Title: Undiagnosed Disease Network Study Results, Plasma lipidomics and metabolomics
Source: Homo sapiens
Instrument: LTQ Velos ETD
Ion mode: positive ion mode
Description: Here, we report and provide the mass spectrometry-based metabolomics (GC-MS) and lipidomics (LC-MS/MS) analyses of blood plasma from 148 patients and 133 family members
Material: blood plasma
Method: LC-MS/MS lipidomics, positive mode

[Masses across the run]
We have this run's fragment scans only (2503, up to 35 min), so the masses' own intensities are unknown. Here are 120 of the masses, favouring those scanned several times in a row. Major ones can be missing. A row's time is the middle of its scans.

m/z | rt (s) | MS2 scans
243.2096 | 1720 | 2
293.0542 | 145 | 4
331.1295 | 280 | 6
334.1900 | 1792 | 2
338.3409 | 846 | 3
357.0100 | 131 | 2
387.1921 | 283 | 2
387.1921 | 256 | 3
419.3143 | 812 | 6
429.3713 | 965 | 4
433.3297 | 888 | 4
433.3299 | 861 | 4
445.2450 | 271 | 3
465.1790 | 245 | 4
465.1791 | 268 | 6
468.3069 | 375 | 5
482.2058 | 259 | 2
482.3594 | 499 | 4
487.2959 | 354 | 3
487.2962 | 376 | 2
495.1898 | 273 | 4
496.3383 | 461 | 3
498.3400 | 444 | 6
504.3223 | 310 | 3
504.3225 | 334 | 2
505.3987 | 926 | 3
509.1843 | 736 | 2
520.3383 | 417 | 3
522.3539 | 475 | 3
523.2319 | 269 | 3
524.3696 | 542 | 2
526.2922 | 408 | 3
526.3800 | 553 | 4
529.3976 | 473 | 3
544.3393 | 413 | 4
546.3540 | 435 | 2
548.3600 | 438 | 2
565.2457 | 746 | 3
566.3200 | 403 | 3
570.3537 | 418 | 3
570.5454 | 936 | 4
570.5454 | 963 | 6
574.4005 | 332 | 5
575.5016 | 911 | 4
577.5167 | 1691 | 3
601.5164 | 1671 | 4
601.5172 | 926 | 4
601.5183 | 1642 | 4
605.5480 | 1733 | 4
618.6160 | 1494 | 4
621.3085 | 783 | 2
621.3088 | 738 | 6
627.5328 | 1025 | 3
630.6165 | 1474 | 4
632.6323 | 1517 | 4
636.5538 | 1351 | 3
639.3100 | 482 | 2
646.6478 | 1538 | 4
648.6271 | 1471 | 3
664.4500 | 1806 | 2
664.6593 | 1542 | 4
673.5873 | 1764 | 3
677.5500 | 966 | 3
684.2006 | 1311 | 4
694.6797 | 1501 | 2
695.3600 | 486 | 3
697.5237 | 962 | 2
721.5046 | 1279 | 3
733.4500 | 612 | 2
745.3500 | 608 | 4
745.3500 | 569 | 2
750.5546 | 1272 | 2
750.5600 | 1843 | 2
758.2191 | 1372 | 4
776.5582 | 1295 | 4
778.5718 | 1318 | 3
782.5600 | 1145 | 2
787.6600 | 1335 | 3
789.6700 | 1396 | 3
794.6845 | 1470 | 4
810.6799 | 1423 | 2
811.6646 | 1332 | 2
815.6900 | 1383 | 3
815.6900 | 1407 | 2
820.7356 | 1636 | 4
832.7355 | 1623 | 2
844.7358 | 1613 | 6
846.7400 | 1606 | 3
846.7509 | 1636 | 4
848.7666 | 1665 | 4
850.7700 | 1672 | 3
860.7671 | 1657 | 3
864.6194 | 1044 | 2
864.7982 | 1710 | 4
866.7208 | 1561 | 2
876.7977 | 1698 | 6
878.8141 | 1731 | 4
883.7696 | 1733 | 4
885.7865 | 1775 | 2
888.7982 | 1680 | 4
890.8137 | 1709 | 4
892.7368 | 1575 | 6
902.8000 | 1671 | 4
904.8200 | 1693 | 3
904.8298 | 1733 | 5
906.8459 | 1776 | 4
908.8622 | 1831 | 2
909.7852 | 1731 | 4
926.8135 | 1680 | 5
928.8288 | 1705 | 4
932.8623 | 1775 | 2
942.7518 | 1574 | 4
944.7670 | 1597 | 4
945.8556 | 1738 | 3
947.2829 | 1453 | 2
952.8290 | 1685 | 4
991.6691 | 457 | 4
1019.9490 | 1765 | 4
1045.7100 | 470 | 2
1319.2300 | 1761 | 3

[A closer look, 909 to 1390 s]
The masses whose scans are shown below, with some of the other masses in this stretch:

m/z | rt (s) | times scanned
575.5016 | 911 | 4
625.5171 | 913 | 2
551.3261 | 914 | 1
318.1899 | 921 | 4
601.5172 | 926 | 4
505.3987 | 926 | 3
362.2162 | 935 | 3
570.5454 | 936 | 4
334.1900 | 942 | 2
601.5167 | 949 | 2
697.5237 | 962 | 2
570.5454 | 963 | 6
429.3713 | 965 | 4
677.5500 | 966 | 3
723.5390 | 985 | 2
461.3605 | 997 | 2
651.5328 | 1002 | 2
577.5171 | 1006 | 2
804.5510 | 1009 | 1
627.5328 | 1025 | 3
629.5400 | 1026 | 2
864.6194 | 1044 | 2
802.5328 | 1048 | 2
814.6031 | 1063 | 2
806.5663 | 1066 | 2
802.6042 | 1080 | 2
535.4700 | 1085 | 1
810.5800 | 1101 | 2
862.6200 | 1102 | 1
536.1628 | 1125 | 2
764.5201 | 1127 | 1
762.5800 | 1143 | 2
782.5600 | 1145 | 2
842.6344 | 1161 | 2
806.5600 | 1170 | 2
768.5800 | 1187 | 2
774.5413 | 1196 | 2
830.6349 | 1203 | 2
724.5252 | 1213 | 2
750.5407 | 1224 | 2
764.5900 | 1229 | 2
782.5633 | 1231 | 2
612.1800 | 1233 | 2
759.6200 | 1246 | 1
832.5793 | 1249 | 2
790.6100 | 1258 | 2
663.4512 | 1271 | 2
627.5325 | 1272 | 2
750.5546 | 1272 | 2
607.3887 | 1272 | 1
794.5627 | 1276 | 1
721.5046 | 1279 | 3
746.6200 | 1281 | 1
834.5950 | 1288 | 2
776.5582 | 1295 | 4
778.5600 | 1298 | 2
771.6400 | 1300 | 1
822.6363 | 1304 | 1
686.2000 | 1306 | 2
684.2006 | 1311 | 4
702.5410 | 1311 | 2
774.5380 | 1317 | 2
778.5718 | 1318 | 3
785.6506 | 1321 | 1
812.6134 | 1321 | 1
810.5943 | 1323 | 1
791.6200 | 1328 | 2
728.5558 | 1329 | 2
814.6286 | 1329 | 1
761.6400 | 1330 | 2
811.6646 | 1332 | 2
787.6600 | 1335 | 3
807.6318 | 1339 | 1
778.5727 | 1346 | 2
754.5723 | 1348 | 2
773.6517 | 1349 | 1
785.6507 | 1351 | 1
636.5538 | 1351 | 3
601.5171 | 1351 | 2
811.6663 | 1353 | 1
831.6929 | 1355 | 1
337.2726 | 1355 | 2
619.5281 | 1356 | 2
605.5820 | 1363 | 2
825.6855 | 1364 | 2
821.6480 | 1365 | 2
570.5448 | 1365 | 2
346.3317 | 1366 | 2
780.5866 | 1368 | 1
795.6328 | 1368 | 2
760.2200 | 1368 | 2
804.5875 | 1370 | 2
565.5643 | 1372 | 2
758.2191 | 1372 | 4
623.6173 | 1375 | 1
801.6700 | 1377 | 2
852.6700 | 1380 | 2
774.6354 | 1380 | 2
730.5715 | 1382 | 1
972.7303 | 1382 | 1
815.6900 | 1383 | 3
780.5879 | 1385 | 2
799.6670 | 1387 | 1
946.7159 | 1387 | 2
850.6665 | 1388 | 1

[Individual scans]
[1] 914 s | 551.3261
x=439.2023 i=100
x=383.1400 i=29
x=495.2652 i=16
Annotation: [M+H]+ of C34H47O4P; best candidate, uncertain: bis(2,4-ditert-butylphenyl) phenyl phosphate, CC(C)(C)c1ccc(OP(=O)(Oc2ccccc2)Oc2ccc(C(C)(C)C)cc2C(C)(C)C)c(C(C)(C)C)c1. Confidence 0.55. Class: Organic phosphoric acids and derivatives.
Chance of each structure for C34H47O4P [M+H]+:
- bis(2,4-ditert-butylphenyl) phenyl phosphate, CC(C)(C)c1ccc(OP(=O)(Oc2ccccc2)Oc2ccc(C(C)(C)C)cc2C(C)(C)C)c(C(C)(C)C)c1 0.55
- none of these 0.45
Peak formulas, by exact mass:
- 383.1400: C22H24O4P+
- 439.2023: C26H32O4P+
- 495.2652: C30H40O4P+ loss of C4H8

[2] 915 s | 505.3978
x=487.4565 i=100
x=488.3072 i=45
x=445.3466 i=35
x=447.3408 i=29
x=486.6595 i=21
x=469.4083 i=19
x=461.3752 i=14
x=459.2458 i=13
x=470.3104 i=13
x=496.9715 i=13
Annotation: Best ion formula, uncertain: C30H53N2O4+. A better scan would help confirm this.

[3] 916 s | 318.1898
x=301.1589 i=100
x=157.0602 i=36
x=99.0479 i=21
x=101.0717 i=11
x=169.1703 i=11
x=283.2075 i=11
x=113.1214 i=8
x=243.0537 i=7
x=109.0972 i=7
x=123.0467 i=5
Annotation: Composition C15H28NO6+; not identified further. A better scan would help confirm this.

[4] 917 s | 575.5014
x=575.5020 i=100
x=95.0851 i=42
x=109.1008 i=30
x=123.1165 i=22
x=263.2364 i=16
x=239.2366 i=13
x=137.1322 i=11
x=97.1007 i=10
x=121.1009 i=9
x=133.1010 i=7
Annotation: Composition C37H67O4+; not identified further. Confidence 0.99. Class: Glycerolipids.
Peak formulas, by exact mass:
- 95.0851: C7H11+
- 97.1007: C7H13+
- 109.1008: C8H13+
- 121.1009: C9H13+
- 123.1165: C9H15+
- 133.1010: C10H13+
- 137.1322: C10H17+
- 239.2366: C16H31O+
- 263.2364: C18H31O+
- 575.5020: precursor

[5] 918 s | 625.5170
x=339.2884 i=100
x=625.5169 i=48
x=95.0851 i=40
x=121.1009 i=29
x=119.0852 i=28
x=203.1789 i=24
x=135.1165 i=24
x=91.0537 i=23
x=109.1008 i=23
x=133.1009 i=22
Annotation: Ion C41H69O4+, likely [M+H-H2O]+ of C41H70O5; structure open. Confidence 0.98. Class: Glycerolipids.
Peak formulas, by exact mass:
- 91.0537: C7H7+
- 95.0851: C7H11+
- 109.1008: C8H13+
- 119.0852: C9H11+
- 121.1009: C9H13+
- 133.1009: C10H13+
- 135.1165: C10H15+
- 203.1789: C15H23+
- 339.2884: C21H39O3+
- 625.5169: precursor

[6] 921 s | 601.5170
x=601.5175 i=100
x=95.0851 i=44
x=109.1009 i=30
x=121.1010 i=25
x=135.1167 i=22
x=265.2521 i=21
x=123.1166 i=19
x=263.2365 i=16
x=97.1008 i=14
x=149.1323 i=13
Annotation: Ion C39H69O4+, likely [M+H-H2O]+ of C39H70O5; structure open. Confidence 0.84.
Peak formulas, by exact mass:
- 95.0851: C7H11+
- 97.1008: C7H13+
- 109.1009: C8H13+
- 121.1010: C9H13+
- 123.1166: C9H15+
- 135.1167: C10H15+
- 149.1323: C11H17+
- 263.2365: C18H31O+
- 265.2521: C18H33O+
- 601.5175: precursor

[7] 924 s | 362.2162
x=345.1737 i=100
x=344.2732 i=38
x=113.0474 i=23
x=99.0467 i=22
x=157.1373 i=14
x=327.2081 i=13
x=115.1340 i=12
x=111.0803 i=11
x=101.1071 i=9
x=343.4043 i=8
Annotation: Composition C17H32NO7+; not identified further. A better scan would help confirm this. Some main peaks are unassigned, so the spectrum may be mixed.

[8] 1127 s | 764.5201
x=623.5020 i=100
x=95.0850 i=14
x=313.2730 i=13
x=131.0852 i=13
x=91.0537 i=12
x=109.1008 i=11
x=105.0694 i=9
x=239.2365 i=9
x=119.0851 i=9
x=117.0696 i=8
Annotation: Level 3: PE 38:6 | C43H74NO8P | [M+H]+.
Peak formulas, by exact mass:
- 91.0537: C7H7+
- 95.0850: C7H11+
- 105.0694: C8H9+
- 109.1008: C8H13+
- 117.0696: C9H9+
- 119.0851: C9H11+
- 131.0852: C10H11+
- 239.2365: C16H31O+
- 313.2730: C19H37O3+
- 623.5020: C41H67O4+

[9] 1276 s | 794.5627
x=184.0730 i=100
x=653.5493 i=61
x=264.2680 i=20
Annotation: Composition C45H81NO8P+; not identified further. Confidence 0.99. Class: Glycerophospholipids.
Peak formulas, by exact mass:
- 184.0730: C5H15NO4P+
- 264.2680: C18H34N+
- 653.5493: C43H73O4+

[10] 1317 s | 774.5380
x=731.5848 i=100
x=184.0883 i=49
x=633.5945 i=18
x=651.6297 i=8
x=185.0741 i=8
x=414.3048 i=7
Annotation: Best ion formula, uncertain: C45H77NO7P+. A better scan would help confirm this. Some main peaks are unassigned, so the spectrum may be mixed.

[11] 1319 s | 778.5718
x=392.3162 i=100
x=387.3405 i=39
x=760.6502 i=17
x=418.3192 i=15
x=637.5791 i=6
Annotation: Best ion formula, uncertain: C45H81NO7P+. A better scan would help confirm this. Confidence 0.78.
Peak formulas, by exact mass:
- 392.3162: C24H42NO3+

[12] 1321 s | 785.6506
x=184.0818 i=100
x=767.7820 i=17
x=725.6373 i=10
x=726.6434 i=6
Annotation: Best ion formula, uncertain: C45H90N2O6P+. A better scan would help confirm this.

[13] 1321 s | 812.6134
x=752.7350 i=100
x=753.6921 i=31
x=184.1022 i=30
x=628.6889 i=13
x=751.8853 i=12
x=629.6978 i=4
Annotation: Best ion formula, uncertain: C46H87NO8P+. Some main peaks are unassigned, so the spectrum may be mixed.

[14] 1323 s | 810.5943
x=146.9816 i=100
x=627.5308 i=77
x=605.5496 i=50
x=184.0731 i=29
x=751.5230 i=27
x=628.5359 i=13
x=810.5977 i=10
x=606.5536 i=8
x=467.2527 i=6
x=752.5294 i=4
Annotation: Composition C44H86NNaO8P+; not identified further. A better scan would help confirm this. Confidence 0.92.
Peak formulas, by exact mass:
- 146.9816: C2H5NaO4P+
- 467.2527: C23H41NaO6P+
- 605.5496: C39H73O4+
- 751.5230: C41H77NaO8P+ loss of C3H9N
- 810.5977: precursor

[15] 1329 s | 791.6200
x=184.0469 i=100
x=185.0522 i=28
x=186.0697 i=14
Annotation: Best ion formula, uncertain: C47H84NO8+. The selected precursor is its M+1 isotope peak.

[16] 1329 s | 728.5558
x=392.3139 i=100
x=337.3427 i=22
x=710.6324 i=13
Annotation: Best ion formula, uncertain: C41H79NO7P+. A better scan would help confirm this. Confidence 0.80.
Peak formulas, by exact mass:
- 392.3139: C24H42NO3+

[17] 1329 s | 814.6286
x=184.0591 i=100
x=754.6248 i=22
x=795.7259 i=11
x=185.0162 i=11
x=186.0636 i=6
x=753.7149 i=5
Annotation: Ion C46H89NO8P+, likely [M+H]+ of C46H88NO8P; structure open. Confidence 0.93. Class: Glycerophospholipids. A better scan would help confirm this.
Peak formulas, by exact mass:
- 184.0591: C8H10NO4+

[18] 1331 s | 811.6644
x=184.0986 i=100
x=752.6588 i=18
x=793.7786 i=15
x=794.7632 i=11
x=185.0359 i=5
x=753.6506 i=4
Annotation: Ion C47H92N2O6P+, likely [M+H]+ of C47H91N2O6P; structure open. A better scan would help confirm this. Confidence 0.77.
Peak formulas, by exact mass:
- 184.0986: C12H12N2+•
- 185.0359: C8H10O3P+
- 753.6506: C46H90O5P+ loss of CH2N2O

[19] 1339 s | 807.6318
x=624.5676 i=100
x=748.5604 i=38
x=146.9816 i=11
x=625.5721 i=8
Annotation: A weak lead: SM 40:2;O2, C45H89N2O6P, [M+Na]+. Confidence 0.51.
Peak formulas, by exact mass:
- 146.9816: C2H5NaO4P+
- 748.5604: C42H80NNaO6P+ loss of C3H9N

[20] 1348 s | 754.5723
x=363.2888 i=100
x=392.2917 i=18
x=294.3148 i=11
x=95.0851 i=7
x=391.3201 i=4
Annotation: Composition C43H81NO7P+; not identified further. Confidence 1.00. Class: Glycerophospholipids.
Peak formulas, by exact mass:
- 95.0851: C7H11+
- 294.3148: C20H40N+
- 363.2888: C23H39O3+
- 391.3201: C25H43O3+
- 392.2917: C20H43NO4P+

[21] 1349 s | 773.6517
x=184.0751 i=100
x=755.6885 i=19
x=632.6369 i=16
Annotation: Composition C44H90N2O6P+; not identified further. Confidence 0.99.
Peak formulas, by exact mass:
- 184.0751: C12H10NO+

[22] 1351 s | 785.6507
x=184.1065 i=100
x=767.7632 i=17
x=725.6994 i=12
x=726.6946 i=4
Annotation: Best ion formula, uncertain: C45H90N2O6P+. Some main peaks are unassigned, so the spectrum may be mixed.

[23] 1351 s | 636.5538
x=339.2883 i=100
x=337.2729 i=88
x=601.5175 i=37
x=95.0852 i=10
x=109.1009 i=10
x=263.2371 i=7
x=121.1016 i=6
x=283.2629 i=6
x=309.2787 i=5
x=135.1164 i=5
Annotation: Fragments are those of a diacylglycerol. Mass fits DG 18:1_18:2, C39H70O5, as [M+NH4]+.
Peak formulas, by exact mass:
- 95.0852: C7H11+
- 109.1009: C8H13+
- 121.1016: C9H13+
- 135.1164: C10H15+
- 263.2371: C18H31O+
- 283.2629: C18H35O2+
- 309.2787: C20H37O2+
- 337.2729: C21H37O3+
- 339.2883: C21H39O3+
- 601.5175: C39H69O4+ loss of H2O + NH3

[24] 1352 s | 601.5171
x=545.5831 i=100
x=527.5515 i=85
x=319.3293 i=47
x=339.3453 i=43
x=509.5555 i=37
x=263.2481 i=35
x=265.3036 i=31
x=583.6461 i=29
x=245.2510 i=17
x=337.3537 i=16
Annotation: Comes out with scan 23, and together they fit one molecule, C39H70O5, as [M+NH4]+ there and [M+H-H2O]+ here. That would make the ion C39H69O4+.

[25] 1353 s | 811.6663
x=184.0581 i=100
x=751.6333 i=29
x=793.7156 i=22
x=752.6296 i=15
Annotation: Best ion formula, uncertain: C47H92N2O6P+. Some main peaks are unassigned, so the spectrum may be mixed.

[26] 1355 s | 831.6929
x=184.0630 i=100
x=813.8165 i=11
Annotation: Ion C47H96N2O7P+, likely [M+H]+ of C47H95N2O7P; structure open. A better scan would help confirm this. Confidence 0.73.
Peak formulas, by exact mass:
- 184.0630: C11H8N2O+•

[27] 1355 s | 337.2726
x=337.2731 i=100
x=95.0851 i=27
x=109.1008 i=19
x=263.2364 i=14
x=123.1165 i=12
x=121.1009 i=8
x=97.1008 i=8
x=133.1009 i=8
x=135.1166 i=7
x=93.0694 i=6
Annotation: A weak lead: MG 18:2, C21H38O4, [M+H-H2O]+. Confidence 0.65.
Peak formulas, by exact mass:
- 93.0694: C7H9+
- 95.0851: C7H11+
- 97.1008: C7H13+
- 109.1008: C8H13+
- 121.1009: C9H13+
- 123.1165: C9H15+
- 133.1009: C10H13+
- 135.1166: C10H15+
- 263.2364: C18H31O+ loss of C3H6O2
- 337.2731: precursor

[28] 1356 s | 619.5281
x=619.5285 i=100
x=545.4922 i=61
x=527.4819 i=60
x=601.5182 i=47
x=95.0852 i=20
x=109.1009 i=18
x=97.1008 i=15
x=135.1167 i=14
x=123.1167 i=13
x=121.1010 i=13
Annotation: Comes out with scan 23, and the two masses fit one molecule, C39H70O5, as [M+NH4]+ there and [M+H]+ here. The ion is then C39H71O5+.
Peak formulas, by exact mass:
- 95.0852: C7H11+
- 97.1008: C7H13+
- 109.1009: C8H13+
- 121.1010: C9H13+
- 123.1167: C9H15+
- 135.1167: C10H15+
- 527.4819: C36H63O2+ loss of C3H8O3
- 545.4922: C36H65O3+ loss of C3H6O2
- 601.5182: C39H69O4+ loss of H2O
- 619.5285: precursor

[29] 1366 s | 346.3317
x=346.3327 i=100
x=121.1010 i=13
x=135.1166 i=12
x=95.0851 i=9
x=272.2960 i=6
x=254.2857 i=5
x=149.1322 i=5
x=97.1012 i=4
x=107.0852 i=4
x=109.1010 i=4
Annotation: Low-mass fragments fit 135.1166 C10H15+, 121.1010 C9H13+, 109.1010 C8H13+, 107.0852 C8H11+, 97.1012 C7H13+, 95.0851 C7H11+. Ranked ion formulas (unconfirmed): C20H44NO3+ 0.23.

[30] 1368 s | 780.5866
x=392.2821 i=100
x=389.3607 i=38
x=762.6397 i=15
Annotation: Best ion formula, uncertain: C45H83NO7P+. A better scan would help confirm this. Confidence 0.89.
Peak formulas, by exact mass:
- 389.3607: C23H49O4+

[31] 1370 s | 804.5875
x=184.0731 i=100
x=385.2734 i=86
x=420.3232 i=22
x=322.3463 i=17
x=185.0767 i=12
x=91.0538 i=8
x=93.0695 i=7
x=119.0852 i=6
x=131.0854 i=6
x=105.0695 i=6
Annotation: Composition C47H83NO7P+; not identified further. Confidence 1.00. Class: Glycerophospholipids.
Peak formulas, by exact mass:
- 91.0538: C7H7+
- 93.0695: C7H9+
- 105.0695: C8H9+
- 119.0852: C9H11+
- 131.0854: C10H11+
- 184.0731: C5H15NO4P+
- 322.3463: C22H44N+
- 385.2734: C25H37O3+
- 420.3232: C22H47NO4P+

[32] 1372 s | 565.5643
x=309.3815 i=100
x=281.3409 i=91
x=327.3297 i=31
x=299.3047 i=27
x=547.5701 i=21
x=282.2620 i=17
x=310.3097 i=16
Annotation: Composition C36H73N2O2+; not identified further. A better scan would help confirm this. Some main peaks are unassigned, so the spectrum may be mixed.

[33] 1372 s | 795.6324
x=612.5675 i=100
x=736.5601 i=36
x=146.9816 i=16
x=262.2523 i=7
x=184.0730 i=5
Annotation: Ion C44H89N2NaO6P+, likely [M+Na]+ of C44H89N2O6P; structure open. Confidence 0.76. Class: Sphingolipids.
Peak formulas, by exact mass:
- 146.9816: C2H5NaO4P+
- 262.2523: C18H32N+
- 736.5601: C41H80NNaO6P+ loss of C3H9N

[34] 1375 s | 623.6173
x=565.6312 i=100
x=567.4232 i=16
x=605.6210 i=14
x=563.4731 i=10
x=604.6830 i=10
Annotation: Likely inorganic or metal-containing ion. A better scan would help confirm this. Confidence 0.78.

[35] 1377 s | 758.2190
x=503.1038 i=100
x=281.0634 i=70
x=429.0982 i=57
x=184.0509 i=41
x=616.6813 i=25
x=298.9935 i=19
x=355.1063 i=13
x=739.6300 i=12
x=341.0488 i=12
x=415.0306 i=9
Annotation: Likely siloxane background ion. A better scan would help confirm this. Confidence 0.93.

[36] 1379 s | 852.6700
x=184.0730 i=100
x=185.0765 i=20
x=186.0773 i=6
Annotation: Likely the lipid PC O-42:5 (C50H92NO7P, [M+H]+). The selected precursor is its M+2 isotope peak. Confidence 0.72.

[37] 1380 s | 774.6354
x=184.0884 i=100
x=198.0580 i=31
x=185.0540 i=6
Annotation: Likely the lipid PC O-36:1 (C44H88NO7P, [M+H]+). A better scan would help confirm this. Confidence 0.75.

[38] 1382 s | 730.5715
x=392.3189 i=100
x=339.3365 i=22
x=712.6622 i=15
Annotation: Composition C41H81NO7P+; not identified further. Confidence 0.97. Class: Glycerophospholipids. A better scan would help confirm this.

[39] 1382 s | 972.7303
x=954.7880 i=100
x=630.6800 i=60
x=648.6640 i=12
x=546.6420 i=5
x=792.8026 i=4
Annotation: Composition C54H102NO13+; not identified further. A better scan would help confirm this.

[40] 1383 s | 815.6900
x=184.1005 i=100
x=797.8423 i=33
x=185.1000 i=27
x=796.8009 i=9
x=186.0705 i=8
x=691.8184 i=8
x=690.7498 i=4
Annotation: A weak lead: SM 42:2;O2, C47H93N2O6P, [M+H]+. The selected precursor is its M+2 isotope peak. Confidence 0.54.

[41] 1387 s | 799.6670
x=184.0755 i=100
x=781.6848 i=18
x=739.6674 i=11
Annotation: Ion C46H92N2O6P+, likely [M+H]+ of C46H91N2O6P; structure open. Confidence 0.99. Class: Sphingolipids.
Peak formulas, by exact mass:
- 184.0755: C12H10NO+

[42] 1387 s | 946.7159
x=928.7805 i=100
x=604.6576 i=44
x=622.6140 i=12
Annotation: Composition C52H100NO13+; not identified further. A better scan would help confirm this. Some main peaks are unassigned, so the spectrum may be mixed.

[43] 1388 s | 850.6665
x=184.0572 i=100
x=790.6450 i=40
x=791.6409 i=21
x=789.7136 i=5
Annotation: Composition C50H93NO7P+; not identified further. A better scan would help confirm this.

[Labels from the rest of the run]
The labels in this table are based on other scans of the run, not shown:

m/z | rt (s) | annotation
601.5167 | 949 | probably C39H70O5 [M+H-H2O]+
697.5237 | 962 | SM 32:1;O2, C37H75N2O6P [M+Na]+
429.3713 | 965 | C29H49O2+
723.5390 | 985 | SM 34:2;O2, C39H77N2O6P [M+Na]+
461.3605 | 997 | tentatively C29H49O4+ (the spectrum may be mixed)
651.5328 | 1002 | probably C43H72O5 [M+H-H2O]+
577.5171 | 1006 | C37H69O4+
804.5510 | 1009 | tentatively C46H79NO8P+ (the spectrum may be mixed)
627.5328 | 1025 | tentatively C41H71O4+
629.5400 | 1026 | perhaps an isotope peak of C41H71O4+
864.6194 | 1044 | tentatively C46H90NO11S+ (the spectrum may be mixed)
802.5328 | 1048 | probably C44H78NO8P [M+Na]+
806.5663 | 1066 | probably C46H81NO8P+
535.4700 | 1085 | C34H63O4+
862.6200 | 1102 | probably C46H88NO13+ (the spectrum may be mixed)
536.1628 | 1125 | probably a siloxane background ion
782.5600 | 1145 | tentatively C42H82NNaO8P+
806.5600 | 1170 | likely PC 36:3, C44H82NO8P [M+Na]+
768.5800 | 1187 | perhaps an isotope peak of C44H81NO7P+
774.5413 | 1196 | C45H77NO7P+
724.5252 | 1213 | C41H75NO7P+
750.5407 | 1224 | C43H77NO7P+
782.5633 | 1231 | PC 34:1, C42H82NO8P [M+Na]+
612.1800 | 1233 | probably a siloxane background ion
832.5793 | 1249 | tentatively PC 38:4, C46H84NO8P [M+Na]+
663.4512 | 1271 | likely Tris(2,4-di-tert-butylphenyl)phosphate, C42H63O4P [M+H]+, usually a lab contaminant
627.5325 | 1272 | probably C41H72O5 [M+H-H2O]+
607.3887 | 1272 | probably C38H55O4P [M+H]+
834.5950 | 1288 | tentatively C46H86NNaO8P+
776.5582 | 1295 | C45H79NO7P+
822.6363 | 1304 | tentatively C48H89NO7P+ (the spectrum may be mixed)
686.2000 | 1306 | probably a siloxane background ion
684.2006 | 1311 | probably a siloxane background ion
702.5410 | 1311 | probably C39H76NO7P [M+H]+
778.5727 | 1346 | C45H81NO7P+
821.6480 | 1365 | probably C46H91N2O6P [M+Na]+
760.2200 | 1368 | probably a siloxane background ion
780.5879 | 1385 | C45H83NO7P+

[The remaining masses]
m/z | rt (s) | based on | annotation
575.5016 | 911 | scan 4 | C37H67O4+
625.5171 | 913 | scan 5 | probably C41H70O5 [M+H-H2O]+
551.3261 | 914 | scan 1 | tentatively bis(2,4-ditert-butylphenyl) phenyl phosphate, C34H47O4P [M+H]+, usually a lab contaminant
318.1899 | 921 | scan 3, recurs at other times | probably C15H28NO6+ (perhaps background, or a peak's tail)
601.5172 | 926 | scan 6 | probably C39H70O5 [M+H-H2O]+
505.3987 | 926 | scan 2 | tentatively C30H53N2O4+
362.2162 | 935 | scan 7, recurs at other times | probably C17H32NO7+ (the spectrum may be mixed) (perhaps background, or a peak's tail)
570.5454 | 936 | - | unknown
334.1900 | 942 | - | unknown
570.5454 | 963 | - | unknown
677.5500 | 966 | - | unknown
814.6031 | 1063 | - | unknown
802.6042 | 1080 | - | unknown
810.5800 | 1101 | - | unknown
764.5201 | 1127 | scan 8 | PE 38:6, C43H74NO8P [M+H]+
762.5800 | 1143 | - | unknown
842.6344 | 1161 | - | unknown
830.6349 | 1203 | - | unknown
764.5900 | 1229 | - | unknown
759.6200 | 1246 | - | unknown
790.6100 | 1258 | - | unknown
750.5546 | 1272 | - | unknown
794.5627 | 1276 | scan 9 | C45H81NO8P+
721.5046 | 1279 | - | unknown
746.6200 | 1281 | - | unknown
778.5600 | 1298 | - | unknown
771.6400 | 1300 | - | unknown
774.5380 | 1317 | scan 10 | tentatively C45H77NO7P+ (the spectrum may be mixed)
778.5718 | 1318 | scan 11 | tentatively C45H81NO7P+
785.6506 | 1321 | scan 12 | tentatively C45H90N2O6P+
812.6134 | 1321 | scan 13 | tentatively C46H87NO8P+ (the spectrum may be mixed)
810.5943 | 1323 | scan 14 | probably C44H86NNaO8P+
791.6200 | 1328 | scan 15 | perhaps an isotope peak of C47H84NO8+
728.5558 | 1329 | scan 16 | tentatively C41H79NO7P+
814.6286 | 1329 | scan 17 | probably C46H88NO8P [M+H]+
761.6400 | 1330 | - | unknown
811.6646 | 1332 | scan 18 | probably C47H91N2O6P [M+H]+
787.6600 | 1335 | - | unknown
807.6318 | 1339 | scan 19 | tentatively SM 40:2;O2, C45H89N2O6P [M+Na]+
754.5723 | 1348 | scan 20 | C43H81NO7P+
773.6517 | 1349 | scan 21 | C44H90N2O6P+
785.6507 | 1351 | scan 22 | tentatively C45H90N2O6P+ (the spectrum may be mixed)
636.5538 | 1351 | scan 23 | DG 18:1_18:2, C39H70O5 [M+NH4]+
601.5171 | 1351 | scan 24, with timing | probably [M+H-H2O]+ of the molecule that gives 636.5538 (DG 18:1_18:2)
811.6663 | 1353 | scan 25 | tentatively C47H92N2O6P+ (the spectrum may be mixed)
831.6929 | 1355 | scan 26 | probably C47H95N2O7P [M+H]+
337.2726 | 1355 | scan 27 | tentatively MG 18:2, C21H38O4 [M+H-H2O]+
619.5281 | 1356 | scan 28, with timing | probably [M+H]+ of the molecule that gives 636.5538 (DG 18:1_18:2)
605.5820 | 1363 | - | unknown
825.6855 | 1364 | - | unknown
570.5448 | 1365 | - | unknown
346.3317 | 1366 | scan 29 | unknown
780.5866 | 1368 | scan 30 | tentatively C45H83NO7P+
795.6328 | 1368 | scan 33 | probably C44H89N2O6P [M+Na]+
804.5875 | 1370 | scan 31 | C47H83NO7P+
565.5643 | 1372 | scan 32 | probably C36H73N2O2+ (the spectrum may be mixed)
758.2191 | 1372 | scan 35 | probably a siloxane background ion
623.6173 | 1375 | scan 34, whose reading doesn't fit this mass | unknown
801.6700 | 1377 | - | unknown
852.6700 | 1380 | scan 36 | perhaps an isotope peak of C50H93NO7P+
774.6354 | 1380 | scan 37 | likely PC O-36:1, C44H88NO7P [M+H]+
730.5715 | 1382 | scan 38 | probably C41H81NO7P+
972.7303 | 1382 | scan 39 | probably C54H102NO13+
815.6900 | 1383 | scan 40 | perhaps an isotope peak of C47H94N2O6P+
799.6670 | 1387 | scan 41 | probably C46H91N2O6P [M+H]+
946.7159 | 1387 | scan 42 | probably C52H100NO13+ (the spectrum may be mixed)
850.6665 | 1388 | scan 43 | probably C50H93NO7P+

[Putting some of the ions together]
- At 1351 s, 3 masses probably come from one molecule, DG 18:1_18:2 (C39H70O5): 636.5538 [M+NH4]+, 619.5281 [M+H]+ and 601.5171 [M+H-H2O]+.